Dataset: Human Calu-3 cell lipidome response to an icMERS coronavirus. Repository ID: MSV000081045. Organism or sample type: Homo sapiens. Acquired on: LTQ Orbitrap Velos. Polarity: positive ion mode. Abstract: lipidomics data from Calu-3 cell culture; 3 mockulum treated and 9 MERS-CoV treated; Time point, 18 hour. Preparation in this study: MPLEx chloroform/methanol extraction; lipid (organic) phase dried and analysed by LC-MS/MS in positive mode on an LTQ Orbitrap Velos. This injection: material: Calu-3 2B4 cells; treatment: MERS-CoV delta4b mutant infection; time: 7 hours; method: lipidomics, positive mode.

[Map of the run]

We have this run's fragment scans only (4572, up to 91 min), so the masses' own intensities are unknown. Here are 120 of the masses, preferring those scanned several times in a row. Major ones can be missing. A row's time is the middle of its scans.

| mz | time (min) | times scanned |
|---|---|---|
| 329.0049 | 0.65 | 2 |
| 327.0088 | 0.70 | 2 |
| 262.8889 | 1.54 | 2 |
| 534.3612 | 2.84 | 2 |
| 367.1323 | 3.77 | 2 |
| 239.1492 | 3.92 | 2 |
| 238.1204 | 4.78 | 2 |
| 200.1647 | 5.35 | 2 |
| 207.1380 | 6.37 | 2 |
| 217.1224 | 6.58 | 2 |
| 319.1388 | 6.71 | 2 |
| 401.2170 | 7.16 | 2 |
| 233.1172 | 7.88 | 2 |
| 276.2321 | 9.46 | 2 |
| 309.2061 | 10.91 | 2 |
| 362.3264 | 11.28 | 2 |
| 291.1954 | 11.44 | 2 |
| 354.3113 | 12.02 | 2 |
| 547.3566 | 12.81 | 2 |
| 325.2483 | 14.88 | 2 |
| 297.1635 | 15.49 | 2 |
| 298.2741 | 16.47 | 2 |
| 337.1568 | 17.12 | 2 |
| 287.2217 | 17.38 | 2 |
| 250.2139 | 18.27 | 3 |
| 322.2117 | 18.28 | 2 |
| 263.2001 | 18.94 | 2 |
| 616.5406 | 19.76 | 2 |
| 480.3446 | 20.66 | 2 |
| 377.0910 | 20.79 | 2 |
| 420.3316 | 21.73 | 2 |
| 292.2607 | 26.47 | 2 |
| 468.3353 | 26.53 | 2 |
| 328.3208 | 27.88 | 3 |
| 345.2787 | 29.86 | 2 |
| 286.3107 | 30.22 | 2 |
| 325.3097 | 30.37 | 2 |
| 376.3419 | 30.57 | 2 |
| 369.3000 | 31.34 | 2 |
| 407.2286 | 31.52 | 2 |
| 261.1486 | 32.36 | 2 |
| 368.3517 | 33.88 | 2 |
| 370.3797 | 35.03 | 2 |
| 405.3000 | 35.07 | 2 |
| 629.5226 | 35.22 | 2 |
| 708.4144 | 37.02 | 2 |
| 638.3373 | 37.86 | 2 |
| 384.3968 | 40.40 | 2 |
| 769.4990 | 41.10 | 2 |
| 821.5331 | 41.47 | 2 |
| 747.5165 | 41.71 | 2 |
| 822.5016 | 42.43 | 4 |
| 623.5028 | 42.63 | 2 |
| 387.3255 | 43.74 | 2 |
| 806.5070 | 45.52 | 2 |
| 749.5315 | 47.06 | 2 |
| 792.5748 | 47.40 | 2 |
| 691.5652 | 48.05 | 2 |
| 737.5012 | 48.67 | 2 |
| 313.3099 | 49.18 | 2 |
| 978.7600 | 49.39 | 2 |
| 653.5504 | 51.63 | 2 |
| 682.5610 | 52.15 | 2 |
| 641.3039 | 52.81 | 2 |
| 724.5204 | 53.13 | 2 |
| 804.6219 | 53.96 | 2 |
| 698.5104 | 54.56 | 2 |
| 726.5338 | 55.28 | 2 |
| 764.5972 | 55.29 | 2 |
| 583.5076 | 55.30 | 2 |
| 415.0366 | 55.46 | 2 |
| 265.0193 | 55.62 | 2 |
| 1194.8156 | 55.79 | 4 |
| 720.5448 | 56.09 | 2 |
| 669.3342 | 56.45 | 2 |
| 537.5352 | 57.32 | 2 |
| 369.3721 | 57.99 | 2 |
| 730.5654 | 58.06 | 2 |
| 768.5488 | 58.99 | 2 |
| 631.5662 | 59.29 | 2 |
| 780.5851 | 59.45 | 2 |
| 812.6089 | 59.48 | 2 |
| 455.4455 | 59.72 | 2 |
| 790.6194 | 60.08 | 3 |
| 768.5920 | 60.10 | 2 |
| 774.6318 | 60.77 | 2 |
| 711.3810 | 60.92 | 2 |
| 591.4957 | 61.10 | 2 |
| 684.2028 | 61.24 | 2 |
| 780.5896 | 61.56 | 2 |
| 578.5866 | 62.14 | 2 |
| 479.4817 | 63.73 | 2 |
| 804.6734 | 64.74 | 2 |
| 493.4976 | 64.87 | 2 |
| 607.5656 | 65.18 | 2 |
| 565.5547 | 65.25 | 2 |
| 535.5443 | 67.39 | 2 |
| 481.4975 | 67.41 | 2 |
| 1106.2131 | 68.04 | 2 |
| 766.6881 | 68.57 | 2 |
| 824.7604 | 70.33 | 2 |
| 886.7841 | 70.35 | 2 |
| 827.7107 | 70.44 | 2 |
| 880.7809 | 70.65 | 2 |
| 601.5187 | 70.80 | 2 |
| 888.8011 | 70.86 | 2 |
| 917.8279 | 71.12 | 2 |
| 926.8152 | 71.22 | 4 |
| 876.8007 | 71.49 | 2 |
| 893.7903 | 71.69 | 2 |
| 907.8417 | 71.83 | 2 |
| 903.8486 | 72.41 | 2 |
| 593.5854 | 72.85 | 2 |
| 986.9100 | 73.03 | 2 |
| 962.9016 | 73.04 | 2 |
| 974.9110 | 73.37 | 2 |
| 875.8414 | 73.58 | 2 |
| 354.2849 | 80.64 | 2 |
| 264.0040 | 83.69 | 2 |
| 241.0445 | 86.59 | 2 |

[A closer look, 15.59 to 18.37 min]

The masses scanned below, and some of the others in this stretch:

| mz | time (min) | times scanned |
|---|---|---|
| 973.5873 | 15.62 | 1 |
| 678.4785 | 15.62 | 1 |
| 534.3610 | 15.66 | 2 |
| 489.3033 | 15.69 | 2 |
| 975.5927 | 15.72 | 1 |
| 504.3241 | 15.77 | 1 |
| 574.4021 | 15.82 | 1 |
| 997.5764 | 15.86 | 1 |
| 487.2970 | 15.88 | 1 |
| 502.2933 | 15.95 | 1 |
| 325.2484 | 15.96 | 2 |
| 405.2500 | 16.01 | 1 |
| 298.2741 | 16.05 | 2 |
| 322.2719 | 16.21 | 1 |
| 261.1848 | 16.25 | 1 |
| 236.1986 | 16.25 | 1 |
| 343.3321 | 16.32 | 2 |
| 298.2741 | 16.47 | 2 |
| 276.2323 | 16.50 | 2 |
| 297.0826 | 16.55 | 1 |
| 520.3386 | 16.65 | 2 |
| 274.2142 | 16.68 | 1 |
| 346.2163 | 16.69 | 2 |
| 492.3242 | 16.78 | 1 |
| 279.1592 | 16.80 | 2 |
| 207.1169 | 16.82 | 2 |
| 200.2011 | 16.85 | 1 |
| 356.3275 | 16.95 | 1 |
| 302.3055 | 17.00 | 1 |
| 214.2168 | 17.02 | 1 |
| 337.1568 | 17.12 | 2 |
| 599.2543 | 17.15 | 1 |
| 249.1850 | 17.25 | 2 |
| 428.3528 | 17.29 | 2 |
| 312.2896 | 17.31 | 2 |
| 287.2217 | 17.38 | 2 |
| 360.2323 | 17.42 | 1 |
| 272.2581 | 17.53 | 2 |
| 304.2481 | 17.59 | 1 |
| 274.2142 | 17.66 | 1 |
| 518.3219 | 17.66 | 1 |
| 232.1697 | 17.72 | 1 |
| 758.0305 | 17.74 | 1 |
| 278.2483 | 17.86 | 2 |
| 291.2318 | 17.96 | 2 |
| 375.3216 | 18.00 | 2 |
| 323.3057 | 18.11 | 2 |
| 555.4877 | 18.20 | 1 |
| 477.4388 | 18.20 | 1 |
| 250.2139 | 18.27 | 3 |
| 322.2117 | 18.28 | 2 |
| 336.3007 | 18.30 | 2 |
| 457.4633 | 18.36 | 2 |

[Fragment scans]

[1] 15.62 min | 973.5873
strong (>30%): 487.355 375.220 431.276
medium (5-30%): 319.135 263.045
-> Tentative composition C58H87O8P2+. A better scan would help confirm this. (p = 0.82).
Annotated peaks:
  487.355 = C27H52O5P+
  375.220 = C19H37O3P2+
  263.045 = C6H17O7P2+

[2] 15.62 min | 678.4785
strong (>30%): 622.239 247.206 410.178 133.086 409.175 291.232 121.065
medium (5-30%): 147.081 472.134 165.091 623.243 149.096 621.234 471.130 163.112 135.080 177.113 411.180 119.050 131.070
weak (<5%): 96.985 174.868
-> Composition C35H68NO11+; not identified further. (p = 0.98). Class: Phenol ethers.
Annotated peaks:
  291.232 = C19H31O2+
  247.206 = C17H27O+
  177.113 = C8H17O4+
  165.091 = C10H13O2+
  163.112 = C11H15O+
  149.096 = C10H13O+
  147.081 = C10H11O+
  135.080 = C9H11O+
  133.086 = C6H13O3+
  131.070 = C6H11O3+
  121.065 = C8H9O+
  119.050 = C8H7O+

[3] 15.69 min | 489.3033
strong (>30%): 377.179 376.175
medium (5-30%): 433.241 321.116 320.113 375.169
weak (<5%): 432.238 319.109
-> Tentative composition C29H44O4P+. The selected precursor is its M+2 isotope peak.

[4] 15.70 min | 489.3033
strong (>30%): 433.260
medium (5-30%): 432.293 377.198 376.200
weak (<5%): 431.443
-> Tentative composition C29H44O4P+. The selected precursor is its M+2 isotope peak.

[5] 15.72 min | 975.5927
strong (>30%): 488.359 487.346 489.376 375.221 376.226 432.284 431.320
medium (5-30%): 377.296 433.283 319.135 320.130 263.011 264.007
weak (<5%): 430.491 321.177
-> Tentative composition C58H87O8P2+. The selected precursor is its M+2 isotope peak. (p = 0.72)

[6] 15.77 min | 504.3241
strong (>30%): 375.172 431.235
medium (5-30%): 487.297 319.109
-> Tentative composition C29H47NO4P+. (p = 0.59).
Annotated peaks:
  487.297 = C29H44O4P+ (loss of NH3)
  431.235 = C25H36O4P+ (loss of C4H11N)
  375.172 = C21H28O4P+ (loss of C8H19N)
  319.109 = C17H20O4P+ (loss of C12H27N)
Candidates for C29H43O4P [M+NH4]+, with the chance of each:
  CC(C)(C)c1cc2c(c(C(C)(C)C)c1)OP(=O)(O)Oc1c(cc(C(C)(C)C)cc1C(C)(C)C)C2 (47%)
  other (53%)

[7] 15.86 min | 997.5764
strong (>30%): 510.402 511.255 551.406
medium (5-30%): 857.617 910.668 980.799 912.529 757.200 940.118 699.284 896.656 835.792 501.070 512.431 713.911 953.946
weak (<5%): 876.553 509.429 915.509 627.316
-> Tentative composition C52H87N2O12S2+. The selected precursor is its M+2 isotope peak. (p = 0.63)

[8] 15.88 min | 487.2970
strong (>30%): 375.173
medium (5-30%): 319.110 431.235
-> [M+H]+ of C29H43O4P; best candidate, uncertain: CC(C)(C)c1cc2c(c(C(C)(C)C)c1)OP(=O)(O)Oc1c(cc(C(C)(C)C)cc1C(C)(C)C)C2. (p = 0.54). Class: Organic phosphoric acids and derivatives.
Annotated peaks:
  431.235 = C25H36O4P+ (loss of C4H8)
  375.173 = C21H28O4P+ (loss of C8H16)
  319.110 = C17H20O4P+ (loss of C12H24)
Candidates for C29H43O4P [M+H]+, with the chance of each:
  CC(C)(C)c1cc2c(c(C(C)(C)C)c1)OP(=O)(O)Oc1c(cc(C(C)(C)C)cc1C(C)(C)C)C2 (54%)
  CC(C)(C)c1ccc2c(C(C)(C)C)c1Cc1c(C(C)(C)C)ccc(c1C(C)(C)C)OP(=O)(O)O2 (4%)
  COP1(=O)Oc2c(cc(C(C)(C)C)cc2C(C)(C)C)-c2cc(C(C)(C)C)cc(C(C)(C)C)c2O1 (4%)
  CC(C)(C)c1cc2c(c(C(C)(C)C)c1)Cc1c(cc(C(C)(C)C)cc1C(C)(C)C)OP(=O)(O)O2 (4%)
  other (34%)

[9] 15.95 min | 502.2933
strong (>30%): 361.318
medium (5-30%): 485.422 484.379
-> Tentative composition C25H45NO7P+. A better scan would help confirm this.

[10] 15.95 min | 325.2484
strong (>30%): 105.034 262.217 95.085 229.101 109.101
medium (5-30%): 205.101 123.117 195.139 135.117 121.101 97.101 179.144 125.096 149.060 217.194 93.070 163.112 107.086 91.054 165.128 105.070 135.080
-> Tentative composition C18H33N2O3+. A better scan would help confirm this. (p = 0.75).
Annotated peaks:
  262.217 = C17H28NO+ (loss of CH5NO2)
  217.194 = C16H25+ (loss of C2H8N2O3)
  195.139 = C12H19O2+ (loss of C6H14N2O)
  179.144 = C12H19O+ (loss of C6H14N2O2)
  165.128 = C11H17O+ (loss of C7H16N2O2)
  163.112 = C11H15O+ (loss of C7H18N2O2)
  149.060 = C9H9O2+
  135.117 = C10H15+ (loss of C8H18N2O3)
  135.080 = C9H11O+ (loss of C9H22N2O2)
  125.096 = C8H13O+
  123.117 = C9H15+
  121.101 = C9H13+
  109.101 = C8H13+
  107.086 = C8H11+
  105.070 = C8H9+
  105.034 = C7H5O+
  97.101 = C7H13+
  95.085 = C7H11+
  93.070 = C7H9+
  91.054 = C7H7+

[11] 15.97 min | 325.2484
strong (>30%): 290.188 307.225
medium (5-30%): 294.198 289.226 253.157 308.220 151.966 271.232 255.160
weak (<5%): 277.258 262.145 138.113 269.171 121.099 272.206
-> Tentative composition C18H33N2O3+. A better scan would help confirm this. Much of the strong signal is not assigned to this ion.

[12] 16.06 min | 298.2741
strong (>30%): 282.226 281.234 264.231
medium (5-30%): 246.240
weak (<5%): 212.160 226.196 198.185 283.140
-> Composition C18H36NO2+; not identified further.

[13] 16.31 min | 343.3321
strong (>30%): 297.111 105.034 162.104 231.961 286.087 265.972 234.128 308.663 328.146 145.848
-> Tentative composition C20H43N2O2+. A better scan would help confirm this.

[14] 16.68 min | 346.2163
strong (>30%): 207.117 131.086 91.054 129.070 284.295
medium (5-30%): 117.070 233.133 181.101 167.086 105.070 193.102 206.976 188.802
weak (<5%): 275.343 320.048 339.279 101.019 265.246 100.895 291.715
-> Tentative composition C24H28NO+. (p = 0.82).
Annotated peaks:
  233.133 = C18H17+ (loss of C6H11NO)
  207.117 = C16H15+ (loss of C8H13NO)
  193.102 = C15H13+ (loss of C9H15NO)
  181.101 = C14H13+ (loss of C10H15NO)
  167.086 = C13H11+ (loss of C11H17NO)
  131.086 = C10H11+
  129.070 = C10H9+
  117.070 = C9H9+
  105.070 = C8H9+
  91.054 = C7H7+

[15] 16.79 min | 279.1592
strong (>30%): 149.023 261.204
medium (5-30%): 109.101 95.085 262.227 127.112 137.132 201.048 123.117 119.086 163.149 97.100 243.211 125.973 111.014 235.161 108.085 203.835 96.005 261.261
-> Likely formula C16H22O4 ([M+H]+, ion C16H23O4+). (p = 0.82). Class: Benzene and substituted derivatives.
Annotated peaks:
  163.149 = C12H19+ (loss of C4H4O4)
  149.023 = C8H5O3+ (loss of C8H18O)
  137.132 = C10H17+ (loss of C6H6O4)
  127.112 = C8H15O+ (loss of C8H8O3)
  123.117 = C9H15+ (loss of C7H8O4)
  119.086 = C9H11+ (loss of C7H12O4)
  109.101 = C8H13+ (loss of C8H10O4)
  97.100 = C7H13+ (loss of C9H10O4)
  95.085 = C7H11+ (loss of C9H12O4)
Candidates for C16H22O4 [M+H]+, with the chance of each:
  Dibutyl phthalate, CCCCOC(=O)c1ccccc1C(=O)OCCCC (12%)
  Octyl hydrogen phthalate, CCCCCCCCOC(=O)c1ccccc1C(=O)O (4%)
  Diisobutyl phthalate, CC(C)COC(=O)c1ccccc1C(=O)OCC(C)C (3%)
  other (81%)

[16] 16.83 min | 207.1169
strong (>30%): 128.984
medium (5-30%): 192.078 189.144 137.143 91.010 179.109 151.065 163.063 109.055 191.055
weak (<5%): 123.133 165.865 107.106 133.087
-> Composition C16H15+; not identified further. A better scan would help confirm this. Much of the strong signal is not assigned to this ion.

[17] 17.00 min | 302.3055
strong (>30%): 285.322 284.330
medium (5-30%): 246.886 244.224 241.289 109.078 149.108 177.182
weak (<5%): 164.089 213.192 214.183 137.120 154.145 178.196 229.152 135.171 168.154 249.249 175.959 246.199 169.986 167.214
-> Tentative composition C18H40NO2+.

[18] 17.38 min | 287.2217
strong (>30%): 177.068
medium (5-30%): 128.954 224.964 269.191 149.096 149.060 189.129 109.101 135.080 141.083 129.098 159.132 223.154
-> Tentative composition C16H31O4+. A better scan would help confirm this.

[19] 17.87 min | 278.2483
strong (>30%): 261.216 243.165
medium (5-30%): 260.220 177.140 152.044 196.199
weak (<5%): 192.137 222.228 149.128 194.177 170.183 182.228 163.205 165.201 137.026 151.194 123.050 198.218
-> Composition C18H32NO+; not identified further. A better scan would help confirm this. Much of the strong signal is not assigned to this ion.

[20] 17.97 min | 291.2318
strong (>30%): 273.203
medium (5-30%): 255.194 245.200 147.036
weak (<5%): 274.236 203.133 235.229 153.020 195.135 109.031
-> Composition C19H31O2+; not identified further. A better scan would help confirm this. Much of the strong signal is not assigned to this ion.

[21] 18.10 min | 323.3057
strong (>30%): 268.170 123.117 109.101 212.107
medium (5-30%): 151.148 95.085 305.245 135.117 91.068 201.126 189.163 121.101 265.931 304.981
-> Tentative composition C20H39N2O+. A better scan would help confirm this.

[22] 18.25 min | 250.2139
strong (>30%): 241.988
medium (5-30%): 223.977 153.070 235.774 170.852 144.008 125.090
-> Tentative composition C14H29NNaO+. Another ion of the same compound would help confirm this. Much of the strong signal is not assigned to this ion.

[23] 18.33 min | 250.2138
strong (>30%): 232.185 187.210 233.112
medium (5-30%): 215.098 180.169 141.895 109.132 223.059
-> Tentative composition C14H29NNaO+. Another ion of the same compound would help confirm this. Much of the strong signal is not assigned to this ion.

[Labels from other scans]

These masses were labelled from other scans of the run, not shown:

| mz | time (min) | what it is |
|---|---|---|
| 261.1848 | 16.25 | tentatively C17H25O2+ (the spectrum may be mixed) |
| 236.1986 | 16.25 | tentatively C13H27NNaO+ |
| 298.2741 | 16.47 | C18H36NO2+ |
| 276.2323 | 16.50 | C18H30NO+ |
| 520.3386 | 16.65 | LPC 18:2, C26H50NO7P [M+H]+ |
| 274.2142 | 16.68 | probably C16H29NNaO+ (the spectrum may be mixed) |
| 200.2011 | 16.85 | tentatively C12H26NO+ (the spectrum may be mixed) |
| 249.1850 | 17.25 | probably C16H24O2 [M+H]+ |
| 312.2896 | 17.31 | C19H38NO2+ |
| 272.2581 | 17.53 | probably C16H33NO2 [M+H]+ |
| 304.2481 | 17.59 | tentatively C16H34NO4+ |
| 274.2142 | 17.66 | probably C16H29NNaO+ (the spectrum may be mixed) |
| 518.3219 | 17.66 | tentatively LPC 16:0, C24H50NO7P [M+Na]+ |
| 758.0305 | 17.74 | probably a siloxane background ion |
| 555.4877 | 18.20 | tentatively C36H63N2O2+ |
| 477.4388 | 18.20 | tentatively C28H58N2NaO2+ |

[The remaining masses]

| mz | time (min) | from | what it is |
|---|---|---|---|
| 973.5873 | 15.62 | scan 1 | tentatively C58H87O8P2+ |
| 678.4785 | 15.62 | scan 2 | C35H68NO11+ |
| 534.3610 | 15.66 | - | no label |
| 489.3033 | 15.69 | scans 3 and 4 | perhaps an isotope peak of C29H44O4P+ |
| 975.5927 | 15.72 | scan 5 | perhaps an isotope peak of C58H87O8P2+ |
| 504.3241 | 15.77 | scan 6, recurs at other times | tentatively C29H47NO4P+ (perhaps background, or a peak's tail) |
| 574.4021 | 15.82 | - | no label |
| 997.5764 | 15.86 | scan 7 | perhaps an isotope peak of C52H87N2O12S2+ |
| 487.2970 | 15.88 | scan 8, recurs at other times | tentatively CC(C)(C)c1cc2c(c(C(C)(C)C)c1)OP(=O)(O)Oc1c(cc(C(C)(C)C)cc1C(C)(C)C)C2, C29H43O4P [M+H]+, usually a lab contaminant (perhaps background, or a peak's tail) |
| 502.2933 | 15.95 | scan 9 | tentatively C25H45NO7P+ |
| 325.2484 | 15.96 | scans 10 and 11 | tentatively C18H33N2O3+ |
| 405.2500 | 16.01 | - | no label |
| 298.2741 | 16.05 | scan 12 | probably C18H36NO2+ |
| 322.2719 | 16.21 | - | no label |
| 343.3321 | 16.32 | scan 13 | tentatively C20H43N2O2+ |
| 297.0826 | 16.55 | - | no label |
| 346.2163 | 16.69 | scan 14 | tentatively C24H28NO+ |
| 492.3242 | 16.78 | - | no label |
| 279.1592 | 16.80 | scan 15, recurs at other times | probably C16H22O4 [M+H]+ (perhaps background, or a peak's tail) |
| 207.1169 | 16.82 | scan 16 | probably C16H15+ (the spectrum may be mixed) |
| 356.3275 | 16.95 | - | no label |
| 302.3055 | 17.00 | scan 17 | tentatively C18H40NO2+ |
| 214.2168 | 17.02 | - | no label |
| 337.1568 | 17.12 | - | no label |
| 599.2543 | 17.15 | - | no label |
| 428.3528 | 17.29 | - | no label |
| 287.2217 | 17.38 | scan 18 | tentatively C16H31O4+ |
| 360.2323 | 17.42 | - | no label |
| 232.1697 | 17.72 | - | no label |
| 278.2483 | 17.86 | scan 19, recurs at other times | probably C18H32NO+ (the spectrum may be mixed) (perhaps background, or a peak's tail) |
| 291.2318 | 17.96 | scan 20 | probably C19H31O2+ (the spectrum may be mixed) |
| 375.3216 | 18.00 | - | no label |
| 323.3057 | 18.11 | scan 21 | tentatively C20H39N2O+ |
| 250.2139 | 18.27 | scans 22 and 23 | tentatively C14H29NNaO+ (the spectrum may be mixed) |
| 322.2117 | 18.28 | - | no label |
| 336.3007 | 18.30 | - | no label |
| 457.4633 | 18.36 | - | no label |